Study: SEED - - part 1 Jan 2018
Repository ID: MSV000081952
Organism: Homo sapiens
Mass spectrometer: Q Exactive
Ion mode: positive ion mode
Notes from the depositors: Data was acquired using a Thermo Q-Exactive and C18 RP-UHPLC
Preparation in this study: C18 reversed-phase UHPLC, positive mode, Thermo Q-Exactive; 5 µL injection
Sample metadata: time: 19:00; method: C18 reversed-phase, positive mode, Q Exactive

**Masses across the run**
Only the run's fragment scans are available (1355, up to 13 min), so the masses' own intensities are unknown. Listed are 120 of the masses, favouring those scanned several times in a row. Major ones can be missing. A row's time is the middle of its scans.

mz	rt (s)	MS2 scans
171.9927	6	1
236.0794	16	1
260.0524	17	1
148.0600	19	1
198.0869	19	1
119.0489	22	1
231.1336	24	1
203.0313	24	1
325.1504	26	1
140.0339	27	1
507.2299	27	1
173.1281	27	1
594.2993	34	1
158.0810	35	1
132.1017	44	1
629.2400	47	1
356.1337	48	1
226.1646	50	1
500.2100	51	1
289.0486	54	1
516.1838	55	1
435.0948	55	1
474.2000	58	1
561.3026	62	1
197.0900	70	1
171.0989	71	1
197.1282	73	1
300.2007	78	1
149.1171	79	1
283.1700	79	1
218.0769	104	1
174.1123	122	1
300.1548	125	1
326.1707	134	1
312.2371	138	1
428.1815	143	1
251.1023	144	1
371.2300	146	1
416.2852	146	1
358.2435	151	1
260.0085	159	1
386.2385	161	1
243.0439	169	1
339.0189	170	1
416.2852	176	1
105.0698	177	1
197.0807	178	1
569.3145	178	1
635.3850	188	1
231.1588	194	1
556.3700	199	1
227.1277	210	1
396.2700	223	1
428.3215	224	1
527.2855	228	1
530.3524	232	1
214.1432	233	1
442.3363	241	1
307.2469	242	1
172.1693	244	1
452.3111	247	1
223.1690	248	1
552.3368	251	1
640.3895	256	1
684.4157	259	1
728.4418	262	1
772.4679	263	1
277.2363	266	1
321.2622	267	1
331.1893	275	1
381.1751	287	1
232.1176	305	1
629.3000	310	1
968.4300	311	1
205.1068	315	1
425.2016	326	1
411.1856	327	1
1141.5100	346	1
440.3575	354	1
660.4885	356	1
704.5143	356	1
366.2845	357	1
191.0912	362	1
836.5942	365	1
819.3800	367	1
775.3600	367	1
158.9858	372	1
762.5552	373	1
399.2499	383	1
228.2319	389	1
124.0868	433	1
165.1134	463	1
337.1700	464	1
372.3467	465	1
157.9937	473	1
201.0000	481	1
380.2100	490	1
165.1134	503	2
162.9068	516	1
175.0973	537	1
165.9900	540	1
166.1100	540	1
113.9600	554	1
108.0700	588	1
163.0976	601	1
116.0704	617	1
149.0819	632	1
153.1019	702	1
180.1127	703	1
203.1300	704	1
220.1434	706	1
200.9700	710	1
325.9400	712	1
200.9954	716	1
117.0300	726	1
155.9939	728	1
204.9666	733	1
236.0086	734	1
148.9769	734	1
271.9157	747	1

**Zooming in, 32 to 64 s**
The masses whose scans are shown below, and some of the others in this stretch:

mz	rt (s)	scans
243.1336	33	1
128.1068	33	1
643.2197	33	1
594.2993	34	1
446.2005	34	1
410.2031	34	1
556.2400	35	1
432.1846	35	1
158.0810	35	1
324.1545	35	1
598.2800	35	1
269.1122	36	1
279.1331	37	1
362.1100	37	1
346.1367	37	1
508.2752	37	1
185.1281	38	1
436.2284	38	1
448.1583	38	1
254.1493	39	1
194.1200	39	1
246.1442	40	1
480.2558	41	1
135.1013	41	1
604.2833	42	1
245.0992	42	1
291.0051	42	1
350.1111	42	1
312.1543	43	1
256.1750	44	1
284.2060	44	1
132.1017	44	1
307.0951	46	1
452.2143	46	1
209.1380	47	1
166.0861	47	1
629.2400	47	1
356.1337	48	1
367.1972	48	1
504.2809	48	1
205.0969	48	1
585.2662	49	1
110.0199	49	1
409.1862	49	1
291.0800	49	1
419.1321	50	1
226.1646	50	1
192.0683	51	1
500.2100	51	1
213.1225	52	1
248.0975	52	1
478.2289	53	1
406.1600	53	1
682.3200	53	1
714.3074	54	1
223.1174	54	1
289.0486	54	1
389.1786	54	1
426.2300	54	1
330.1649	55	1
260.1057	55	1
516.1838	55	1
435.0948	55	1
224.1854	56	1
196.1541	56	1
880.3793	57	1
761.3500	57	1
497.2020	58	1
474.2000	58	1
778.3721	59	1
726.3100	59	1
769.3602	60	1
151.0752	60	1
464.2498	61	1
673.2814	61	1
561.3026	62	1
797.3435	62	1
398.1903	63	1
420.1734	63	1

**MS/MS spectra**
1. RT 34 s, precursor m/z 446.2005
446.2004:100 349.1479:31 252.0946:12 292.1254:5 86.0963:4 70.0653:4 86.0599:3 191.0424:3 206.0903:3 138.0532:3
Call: Ion C19H29N5NaO6+, likely [M+Na]+ of C19H29N5O6; structure open. (p = 0.71)

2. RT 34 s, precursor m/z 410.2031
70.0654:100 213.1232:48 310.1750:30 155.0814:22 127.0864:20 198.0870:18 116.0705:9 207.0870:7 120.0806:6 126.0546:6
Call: Fragments with one fitting formula: 155.0814 C7H11N2O2+, 127.0864 C6H11N2O+, 120.0806 C8H10N+, 116.0705 C5H10NO2+, 70.0654 C4H8N+. Often a marker: 70.0654 (proline immonium); isomers are possible. Tentative formulas, best first: C18H28N5O6+, score 0.24.

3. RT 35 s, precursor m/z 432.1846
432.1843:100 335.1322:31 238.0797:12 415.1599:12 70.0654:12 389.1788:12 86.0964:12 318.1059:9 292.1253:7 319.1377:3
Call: Mass differences fit NH3 to 415.1599, HNCO to 389.1788. Tentative composition C18H27N5NaO6+. (p = 0.57)

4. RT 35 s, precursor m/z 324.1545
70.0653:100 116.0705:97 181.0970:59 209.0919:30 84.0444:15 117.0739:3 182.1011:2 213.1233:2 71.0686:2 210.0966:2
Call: Ion C15H22N3O5+, likely [M+H]+ of C15H21N3O5; structure open. (p = 0.97).
Possible structures (probability): O=C1CCC(C(=O)N2CCCC2C(=O)N2CCCC2C(=O)O)N1 as [M+H]+ (in silico) 0.23; Glu-Pro-Pro, NC(CCC(=O)O)C(=O)N1CCCC1C(=O)N1CCCC1C(=O)O as [M+H-H2O]+ 0.05; none of these 0.72

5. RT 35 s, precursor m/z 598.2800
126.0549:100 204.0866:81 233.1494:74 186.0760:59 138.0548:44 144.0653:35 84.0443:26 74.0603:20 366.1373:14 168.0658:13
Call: Ion C24H44N3O14+, likely [M+H]+ of C24H43N3O14; structure open. (p = 1.00). Likely class: Organooxygen compounds.
Possible structures for C24H43N3O14 [M+H]+ (probability): CCC(C)C(NC(=O)C(N)C(C)OC1OC(CO)C(O)C(OC2OC(CO)C(O)C(O)C2O)C1NC(C)=O)C(=O)O (in silico) 0.08; CC(=O)NC1C(OC(C)C(N)C(=O)NC(CC(C)C)C(=O)O)OC(CO)C(O)C1OC1OC(CO)C(O)C(O)C1O (in silico) 0.04; none of these 0.88

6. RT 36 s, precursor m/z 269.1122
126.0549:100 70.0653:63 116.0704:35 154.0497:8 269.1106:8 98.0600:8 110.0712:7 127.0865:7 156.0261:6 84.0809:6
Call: Ion C12H17N2O5+, likely [M+H]+ of C12H16N2O5; structure open. (p = 0.94) Likely class: Carboxylic acids and derivatives.

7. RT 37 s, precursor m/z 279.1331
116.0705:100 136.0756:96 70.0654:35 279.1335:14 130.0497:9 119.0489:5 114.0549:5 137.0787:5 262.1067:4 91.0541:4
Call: Neutral formula C14H18N2O4 ([M+H]+); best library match tyrosyl-proline, SMILES NC(Cc1ccc(O)cc1)C(=O)N1CCCC1C(=O)O. (Organic acids and derivatives > Carboxylic acids and derivatives)

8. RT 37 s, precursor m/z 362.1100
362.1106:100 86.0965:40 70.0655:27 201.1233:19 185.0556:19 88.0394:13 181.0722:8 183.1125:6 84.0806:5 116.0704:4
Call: Comes out with scan 4, and together they fit one molecule, C15H21N3O5, as [M+H]+ there and [M+K]+ here. So this ion is probably C15H21KN3O5+.

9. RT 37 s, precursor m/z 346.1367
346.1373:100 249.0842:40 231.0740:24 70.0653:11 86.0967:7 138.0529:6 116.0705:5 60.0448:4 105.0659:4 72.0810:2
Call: Elutes with scan 4, and together they fit one molecule, C15H21N3O5, as [M+H]+ there and [M+Na]+ here. The ion is then C15H21N3NaO5+.

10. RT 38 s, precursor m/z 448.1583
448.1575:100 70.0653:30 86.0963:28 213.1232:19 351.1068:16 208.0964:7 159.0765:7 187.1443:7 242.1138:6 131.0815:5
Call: Fragments with one fitting formula: 159.0765 C6H11N2O3+, 131.0815 C5H11N2O2+, 86.0963 C5H12N+, 70.0653 C4H8N+. Often a marker: 86.0963 (leucine or isoleucine immonium), 70.0653 (proline immonium); isomers are possible. Tentative formulas, best first: C21H23N5NaO5+, score 0.13.

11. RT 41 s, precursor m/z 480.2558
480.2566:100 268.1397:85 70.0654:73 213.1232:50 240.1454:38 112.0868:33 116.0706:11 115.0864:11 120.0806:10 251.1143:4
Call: Fragments with one fitting formula: 120.0806 C8H10N+, 116.0706 C5H10NO2+, 115.0864 C5H11N2O+, 112.0868 C5H10N3+, 70.0654 C4H8N+. Often a marker: 70.0654 (proline immonium); isomers are possible.

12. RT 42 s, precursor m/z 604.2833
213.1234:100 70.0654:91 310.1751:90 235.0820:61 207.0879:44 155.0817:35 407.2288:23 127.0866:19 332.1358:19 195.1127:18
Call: Fragments with one fitting formula: 155.0817 C7H11N2O2+, 127.0866 C6H11N2O+, 70.0654 C4H8N+. Often a marker: 70.0654 (proline immonium); isomers are possible. Tentative formulas, best first: C30H42N3O10+, score 0.09.

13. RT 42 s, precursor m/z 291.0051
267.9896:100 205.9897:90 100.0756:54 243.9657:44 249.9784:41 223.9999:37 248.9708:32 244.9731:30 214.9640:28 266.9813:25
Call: Likely inorganic or metal-containing ion. (p = 0.80)

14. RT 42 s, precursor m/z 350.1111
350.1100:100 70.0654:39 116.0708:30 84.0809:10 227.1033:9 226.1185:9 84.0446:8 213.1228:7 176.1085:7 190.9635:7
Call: Ion C14H21KN3O5+, likely [M+K]+ of C14H21N3O5; structure open. Another ion of the same compound would help confirm this. (p = 0.84)

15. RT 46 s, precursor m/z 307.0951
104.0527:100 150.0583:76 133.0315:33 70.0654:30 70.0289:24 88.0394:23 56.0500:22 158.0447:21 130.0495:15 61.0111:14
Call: Tentatively CSCCC(NC(=O)C(CC(=O)O)NC(C)=O)C(=O)O or a related isomer (C11H18N2O6S, [M+H]+). (p = 0.67) Likely class: Carboxylic acids and derivatives.

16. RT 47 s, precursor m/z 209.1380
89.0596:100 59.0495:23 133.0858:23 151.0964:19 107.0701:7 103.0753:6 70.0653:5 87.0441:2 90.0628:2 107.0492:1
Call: The ion is C9H21O5+. (p = 1.00) Likely class: Organooxygen compounds.

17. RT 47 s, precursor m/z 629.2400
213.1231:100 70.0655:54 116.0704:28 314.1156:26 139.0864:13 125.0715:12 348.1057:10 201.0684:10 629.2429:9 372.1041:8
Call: Fragments with one fitting formula: 139.0864 C7H11N2O+, 125.0715 C6H9N2O+, 116.0704 C5H10NO2+, 70.0655 C4H8N+. Often a marker: 70.0655 (proline immonium); isomers are possible.

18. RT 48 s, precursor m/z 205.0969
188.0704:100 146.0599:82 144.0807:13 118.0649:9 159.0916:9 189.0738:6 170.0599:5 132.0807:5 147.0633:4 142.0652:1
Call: Neutral formula C11H12N2O2 ([M+H]+); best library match Tryptophan, SMILES NC(Cc1c[nH]c2ccccc12)C(=O)O. The spectrum does not separate it from O=C(O)CNCc1c[nH]c2ccccc12. Compound class: Organoheterocyclic compounds / Indoles and derivatives.

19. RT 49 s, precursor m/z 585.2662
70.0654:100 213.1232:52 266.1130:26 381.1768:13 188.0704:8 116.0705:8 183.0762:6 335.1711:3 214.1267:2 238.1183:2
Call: Fragments with one fitting formula: 116.0705 C5H10NO2+, 70.0654 C4H8N+. Often a marker: 70.0654 (proline immonium); isomers are possible.

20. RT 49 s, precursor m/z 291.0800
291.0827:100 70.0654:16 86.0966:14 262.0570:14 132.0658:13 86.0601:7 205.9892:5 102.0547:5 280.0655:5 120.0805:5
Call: Fragments with one fitting formula: 132.0658 C5H10NO3+, 102.0547 C4H8NO2+, 86.0966 C5H12N+, 86.0601 C4H8NO+, 70.0654 C4H8N+. Often a marker: 86.0966 (leucine or isoleucine immonium), 70.0654 (proline immonium); isomers are possible.

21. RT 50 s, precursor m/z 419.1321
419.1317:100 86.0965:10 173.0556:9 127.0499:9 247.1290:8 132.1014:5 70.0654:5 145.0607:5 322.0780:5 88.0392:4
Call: Fragments with one fitting formula: 173.0556 C6H9N2O4+, 145.0607 C5H9N2O3+, 127.0499 C5H7N2O2+, 86.0965 C5H12N+, 70.0654 C4H8N+. Often a marker: 86.0965 (leucine or isoleucine immonium), 70.0654 (proline immonium); isomers are possible. Tentative formulas, best first: C15H24N4O8P+, score 0.08.

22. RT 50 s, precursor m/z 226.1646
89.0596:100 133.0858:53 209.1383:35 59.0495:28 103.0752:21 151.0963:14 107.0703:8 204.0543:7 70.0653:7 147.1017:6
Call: Ion C9H24NO5+, likely [M+NH4]+ of C9H20O5; structure open. (p = 0.99). Likely class: Organooxygen compounds.
Possible structures for C9H20O5 [M+NH4]+ (probability): COCCOCCOCCOCCO 0.45; 3-[2-[2-(2-hydroxyethoxy)ethoxy]ethoxy]propan-1-ol, OCCCOCCOCCOCCO (in silico) 0.05; 1-[2-[2-(2-hydroxyethoxy)ethoxy]ethoxy]propan-2-ol, CC(O)COCCOCCOCCO (in silico) 0.03; none of these 0.47

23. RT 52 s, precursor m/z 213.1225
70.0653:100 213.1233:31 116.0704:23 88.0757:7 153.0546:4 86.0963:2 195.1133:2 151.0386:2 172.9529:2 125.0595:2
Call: Likely Pro-Pro, O=C(O)C1CCCN1C(=O)C1CCCN1 or a close isomer (C10H16N2O3, [M+H]+). (p = 0.73) Likely class: Carboxylic acids and derivatives.

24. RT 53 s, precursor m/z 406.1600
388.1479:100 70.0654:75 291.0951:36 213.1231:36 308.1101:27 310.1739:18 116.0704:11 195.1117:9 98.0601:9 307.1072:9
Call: Fragments with one fitting formula: 116.0704 C5H10NO2+, 98.0601 C5H8NO+, 70.0654 C4H8N+. Often a marker: 70.0654 (proline immonium); isomers are possible. Tentative formulas, best first: C20H25FN3O3S+, score 0.86. The first would be C20H24FN3O3S as [M+H]+.

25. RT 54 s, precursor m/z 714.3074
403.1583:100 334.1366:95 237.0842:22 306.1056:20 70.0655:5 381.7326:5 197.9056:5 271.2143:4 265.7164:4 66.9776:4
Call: Fragments with one fitting formula: 70.0655 C4H8N+. Tentative formulas, best first: C35H49NNaO13+, score 0.09.

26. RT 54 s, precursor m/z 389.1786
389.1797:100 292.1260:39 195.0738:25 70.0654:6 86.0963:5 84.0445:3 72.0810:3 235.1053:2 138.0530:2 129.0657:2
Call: Tentatively NCC(=O)N1CCCC1C(=O)N1CCCC1C(=O)N1CCCC1C(=O)O or a related isomer (C17H26N4O5, [M+Na]+). (p = 0.51) Likely class: Polypeptides.

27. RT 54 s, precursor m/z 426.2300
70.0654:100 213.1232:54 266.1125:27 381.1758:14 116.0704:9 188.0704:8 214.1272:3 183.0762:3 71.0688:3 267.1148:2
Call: Fragments with one fitting formula: 116.0704 C5H10NO2+, 70.0654 C4H8N+. Often a marker: 70.0654 (proline immonium); isomers are possible.

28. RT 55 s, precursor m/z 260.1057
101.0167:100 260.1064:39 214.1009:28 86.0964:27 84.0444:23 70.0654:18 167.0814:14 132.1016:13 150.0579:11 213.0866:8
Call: Level 4: C10H17N3O3S | [M+H]+.

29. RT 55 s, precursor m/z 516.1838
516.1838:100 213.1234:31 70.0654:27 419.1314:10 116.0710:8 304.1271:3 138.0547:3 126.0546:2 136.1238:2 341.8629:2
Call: Ion C22H31KN5O7+, likely [M+K]+ of C22H31N5O7; structure open. Another ion of the same compound would help confirm this. (p = 0.84)

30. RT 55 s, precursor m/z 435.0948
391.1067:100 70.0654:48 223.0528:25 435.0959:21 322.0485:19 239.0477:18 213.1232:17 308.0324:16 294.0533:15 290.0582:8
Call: Mass differences fit CO2 to 391.1067. Fragments with one fitting formula: 70.0654 C4H8N+. Often a marker: 70.0654 (proline immonium); isomers are possible. Tentative formulas, best first: C20H20ClN2O7+, score 0.14.

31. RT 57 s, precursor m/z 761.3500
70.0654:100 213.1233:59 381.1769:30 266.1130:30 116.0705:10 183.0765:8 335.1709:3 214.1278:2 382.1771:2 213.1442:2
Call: Fragments with one fitting formula: 116.0705 C5H10NO2+, 70.0654 C4H8N+. Often a marker: 70.0654 (proline immonium); isomers are possible.

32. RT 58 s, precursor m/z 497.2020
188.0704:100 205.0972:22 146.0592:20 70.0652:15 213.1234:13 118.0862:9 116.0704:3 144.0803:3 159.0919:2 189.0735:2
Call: Fragments with one fitting formula: 118.0862 C5H12NO2+, 70.0652 C4H8N+. Often a marker: 70.0652 (proline immonium); isomers are possible. Tentative formulas, best first: C25H29N4O7+, score 0.12.

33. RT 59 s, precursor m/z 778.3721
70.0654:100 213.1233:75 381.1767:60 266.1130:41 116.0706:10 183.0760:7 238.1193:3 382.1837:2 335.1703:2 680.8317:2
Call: Tentative composition C34H52N9O12+. Another ion of the same compound would help confirm this. (p = 0.62)

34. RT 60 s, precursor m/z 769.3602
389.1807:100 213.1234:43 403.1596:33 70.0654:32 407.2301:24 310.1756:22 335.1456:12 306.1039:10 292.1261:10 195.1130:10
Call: Fragments with one fitting formula: 70.0654 C4H8N+. Often a marker: 70.0654 (proline immonium); isomers are possible.

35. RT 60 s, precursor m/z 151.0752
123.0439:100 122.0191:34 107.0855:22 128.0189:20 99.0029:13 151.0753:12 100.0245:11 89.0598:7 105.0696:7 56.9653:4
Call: The ion is C9H11O2+. (p = 1.00)

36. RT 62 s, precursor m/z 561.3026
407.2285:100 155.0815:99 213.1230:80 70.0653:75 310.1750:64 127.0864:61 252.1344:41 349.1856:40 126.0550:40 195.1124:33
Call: Ion C27H41N6O7+, likely [M+H]+ of C27H40N6O7; structure open. (p = 0.99). Likely class: Polypeptides.
Possible structures for C27H40N6O7 [M+H]+ (probability): NCC(=O)N1CCCC1C(=O)N1CCCC1C(=O)N1CCCC1C(=O)N1CCCC1C(=O)N1CCCC1C(=O)O 0.47; O=C(NCC(=O)N1CCCC1C(=O)N1CCCC1C(=O)N1CCCC1C(=O)N1CCCC1C(=O)O)C1CCCN1 (in silico) 0.03; none of these 0.50

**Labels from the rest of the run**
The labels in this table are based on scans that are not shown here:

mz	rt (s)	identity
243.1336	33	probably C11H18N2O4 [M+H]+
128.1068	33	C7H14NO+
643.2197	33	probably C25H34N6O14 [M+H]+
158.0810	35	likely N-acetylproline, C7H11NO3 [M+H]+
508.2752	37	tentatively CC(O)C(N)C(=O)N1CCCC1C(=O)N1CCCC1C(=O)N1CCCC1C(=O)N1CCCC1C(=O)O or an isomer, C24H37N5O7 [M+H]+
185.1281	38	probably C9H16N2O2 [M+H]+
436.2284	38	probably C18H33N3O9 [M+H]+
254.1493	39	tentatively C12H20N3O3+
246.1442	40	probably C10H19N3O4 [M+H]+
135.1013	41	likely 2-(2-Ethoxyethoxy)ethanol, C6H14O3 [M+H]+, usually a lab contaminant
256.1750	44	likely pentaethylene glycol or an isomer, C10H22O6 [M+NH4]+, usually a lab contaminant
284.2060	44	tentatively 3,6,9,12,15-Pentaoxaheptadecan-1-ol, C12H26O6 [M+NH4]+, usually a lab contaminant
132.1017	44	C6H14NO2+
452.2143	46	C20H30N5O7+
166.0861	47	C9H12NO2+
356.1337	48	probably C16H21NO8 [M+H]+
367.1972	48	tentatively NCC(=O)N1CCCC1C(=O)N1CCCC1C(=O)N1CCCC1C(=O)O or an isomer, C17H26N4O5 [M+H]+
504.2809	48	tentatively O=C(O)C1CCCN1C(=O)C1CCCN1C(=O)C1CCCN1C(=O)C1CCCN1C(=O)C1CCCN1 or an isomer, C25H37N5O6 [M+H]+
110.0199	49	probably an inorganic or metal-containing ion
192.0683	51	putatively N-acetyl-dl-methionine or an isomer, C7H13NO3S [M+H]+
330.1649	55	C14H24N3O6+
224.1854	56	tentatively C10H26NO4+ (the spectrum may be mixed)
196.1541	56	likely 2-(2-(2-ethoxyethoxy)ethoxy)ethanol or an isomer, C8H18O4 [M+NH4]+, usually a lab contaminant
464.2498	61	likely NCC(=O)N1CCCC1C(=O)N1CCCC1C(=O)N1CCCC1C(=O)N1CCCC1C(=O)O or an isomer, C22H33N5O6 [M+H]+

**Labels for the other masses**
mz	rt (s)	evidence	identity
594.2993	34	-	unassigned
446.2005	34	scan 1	probably C19H29N5O6 [M+Na]+
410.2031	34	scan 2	unassigned
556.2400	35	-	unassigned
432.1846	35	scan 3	tentatively C18H27N5NaO6+
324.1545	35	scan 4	probably C15H21N3O5 [M+H]+
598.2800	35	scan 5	probably C24H43N3O14 [M+H]+
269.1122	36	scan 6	probably C12H16N2O5 [M+H]+
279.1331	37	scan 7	putatively tyrosyl-proline, C14H18N2O4 [M+H]+
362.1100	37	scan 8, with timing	probably [M+K]+ of the molecule that gives 324.1545 (C15H21N3O5)
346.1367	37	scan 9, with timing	probably [M+Na]+ of the molecule that gives 324.1545 (C15H21N3O5)
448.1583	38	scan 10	unassigned
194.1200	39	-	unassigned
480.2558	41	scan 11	unassigned
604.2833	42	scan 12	unassigned
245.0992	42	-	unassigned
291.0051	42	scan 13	probably an inorganic or metal-containing ion
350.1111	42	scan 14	probably C14H21N3O5 [M+K]+
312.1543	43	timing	probably [M+H]+ of the molecule that gives 350.1111 (C14H21N3O5)
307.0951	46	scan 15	tentatively CSCCC(NC(=O)C(CC(=O)O)NC(C)=O)C(=O)O or an isomer, C11H18N2O6S [M+H]+
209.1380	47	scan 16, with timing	probably [M+H]+ of the molecule that gives 226.1646 (C9H20O5)
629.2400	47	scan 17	unassigned
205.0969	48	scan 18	putatively Tryptophan or an isomer, C11H12N2O2 [M+H]+
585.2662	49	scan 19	unassigned
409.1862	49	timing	probably [2M+H]+ of the molecule that gives 205.0969 (putatively Tryptophan or an isomer)
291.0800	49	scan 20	unassigned
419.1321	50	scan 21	unassigned
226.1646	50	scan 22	probably C9H20O5 [M+NH4]+
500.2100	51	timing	probably [M+Na]+ of the molecule that gives 516.1838 (C22H31N5O7)
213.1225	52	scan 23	likely Pro-Pro or an isomer, C10H16N2O3 [M+H]+
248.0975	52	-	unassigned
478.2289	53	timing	probably [M+H]+ of the molecule that gives 516.1838 (C22H31N5O7)
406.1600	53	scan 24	unassigned
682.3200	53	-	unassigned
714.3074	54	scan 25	unassigned
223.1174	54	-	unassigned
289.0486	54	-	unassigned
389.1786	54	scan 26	tentatively NCC(=O)N1CCCC1C(=O)N1CCCC1C(=O)N1CCCC1C(=O)O or an isomer, C17H26N4O5 [M+Na]+
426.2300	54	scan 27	unassigned
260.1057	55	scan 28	probably C10H17N3O3S [M+H]+
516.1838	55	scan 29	probably C22H31N5O7 [M+K]+
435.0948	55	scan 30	unassigned
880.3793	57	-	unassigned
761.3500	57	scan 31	unassigned
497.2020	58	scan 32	unassigned
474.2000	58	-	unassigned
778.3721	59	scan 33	tentatively C34H52N9O12+
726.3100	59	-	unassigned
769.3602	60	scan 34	unassigned
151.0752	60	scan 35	C9H11O2+
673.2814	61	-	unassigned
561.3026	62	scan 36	probably C27H40N6O7 [M+H]+
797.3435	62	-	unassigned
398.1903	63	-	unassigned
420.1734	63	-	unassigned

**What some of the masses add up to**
- At 35 s, 3 masses probably come from one molecule, C15H21N3O5: 324.1545 [M+H]+, 346.1367 [M+Na]+ and 362.1100 [M+K]+.
- At 42 s, 2 masses probably come from one molecule, C14H21N3O5: 350.1111 [M+K]+ and 312.1543 [M+H]+.
- At 48 s, 2 masses probably come from one molecule, putatively Tryptophan or an isomer (C11H12N2O2): 205.0969 [M+H]+ and 409.1862 [2M+H]+.
- At 50 s, 2 masses probably come from one molecule, C9H20O5: 226.1646 [M+NH4]+ and 209.1380 [M+H]+.
- At 55 s, 3 masses probably come from one molecule, C22H31N5O7: 516.1838 [M+K]+, 478.2289 [M+H]+ and 500.2100 [M+Na]+.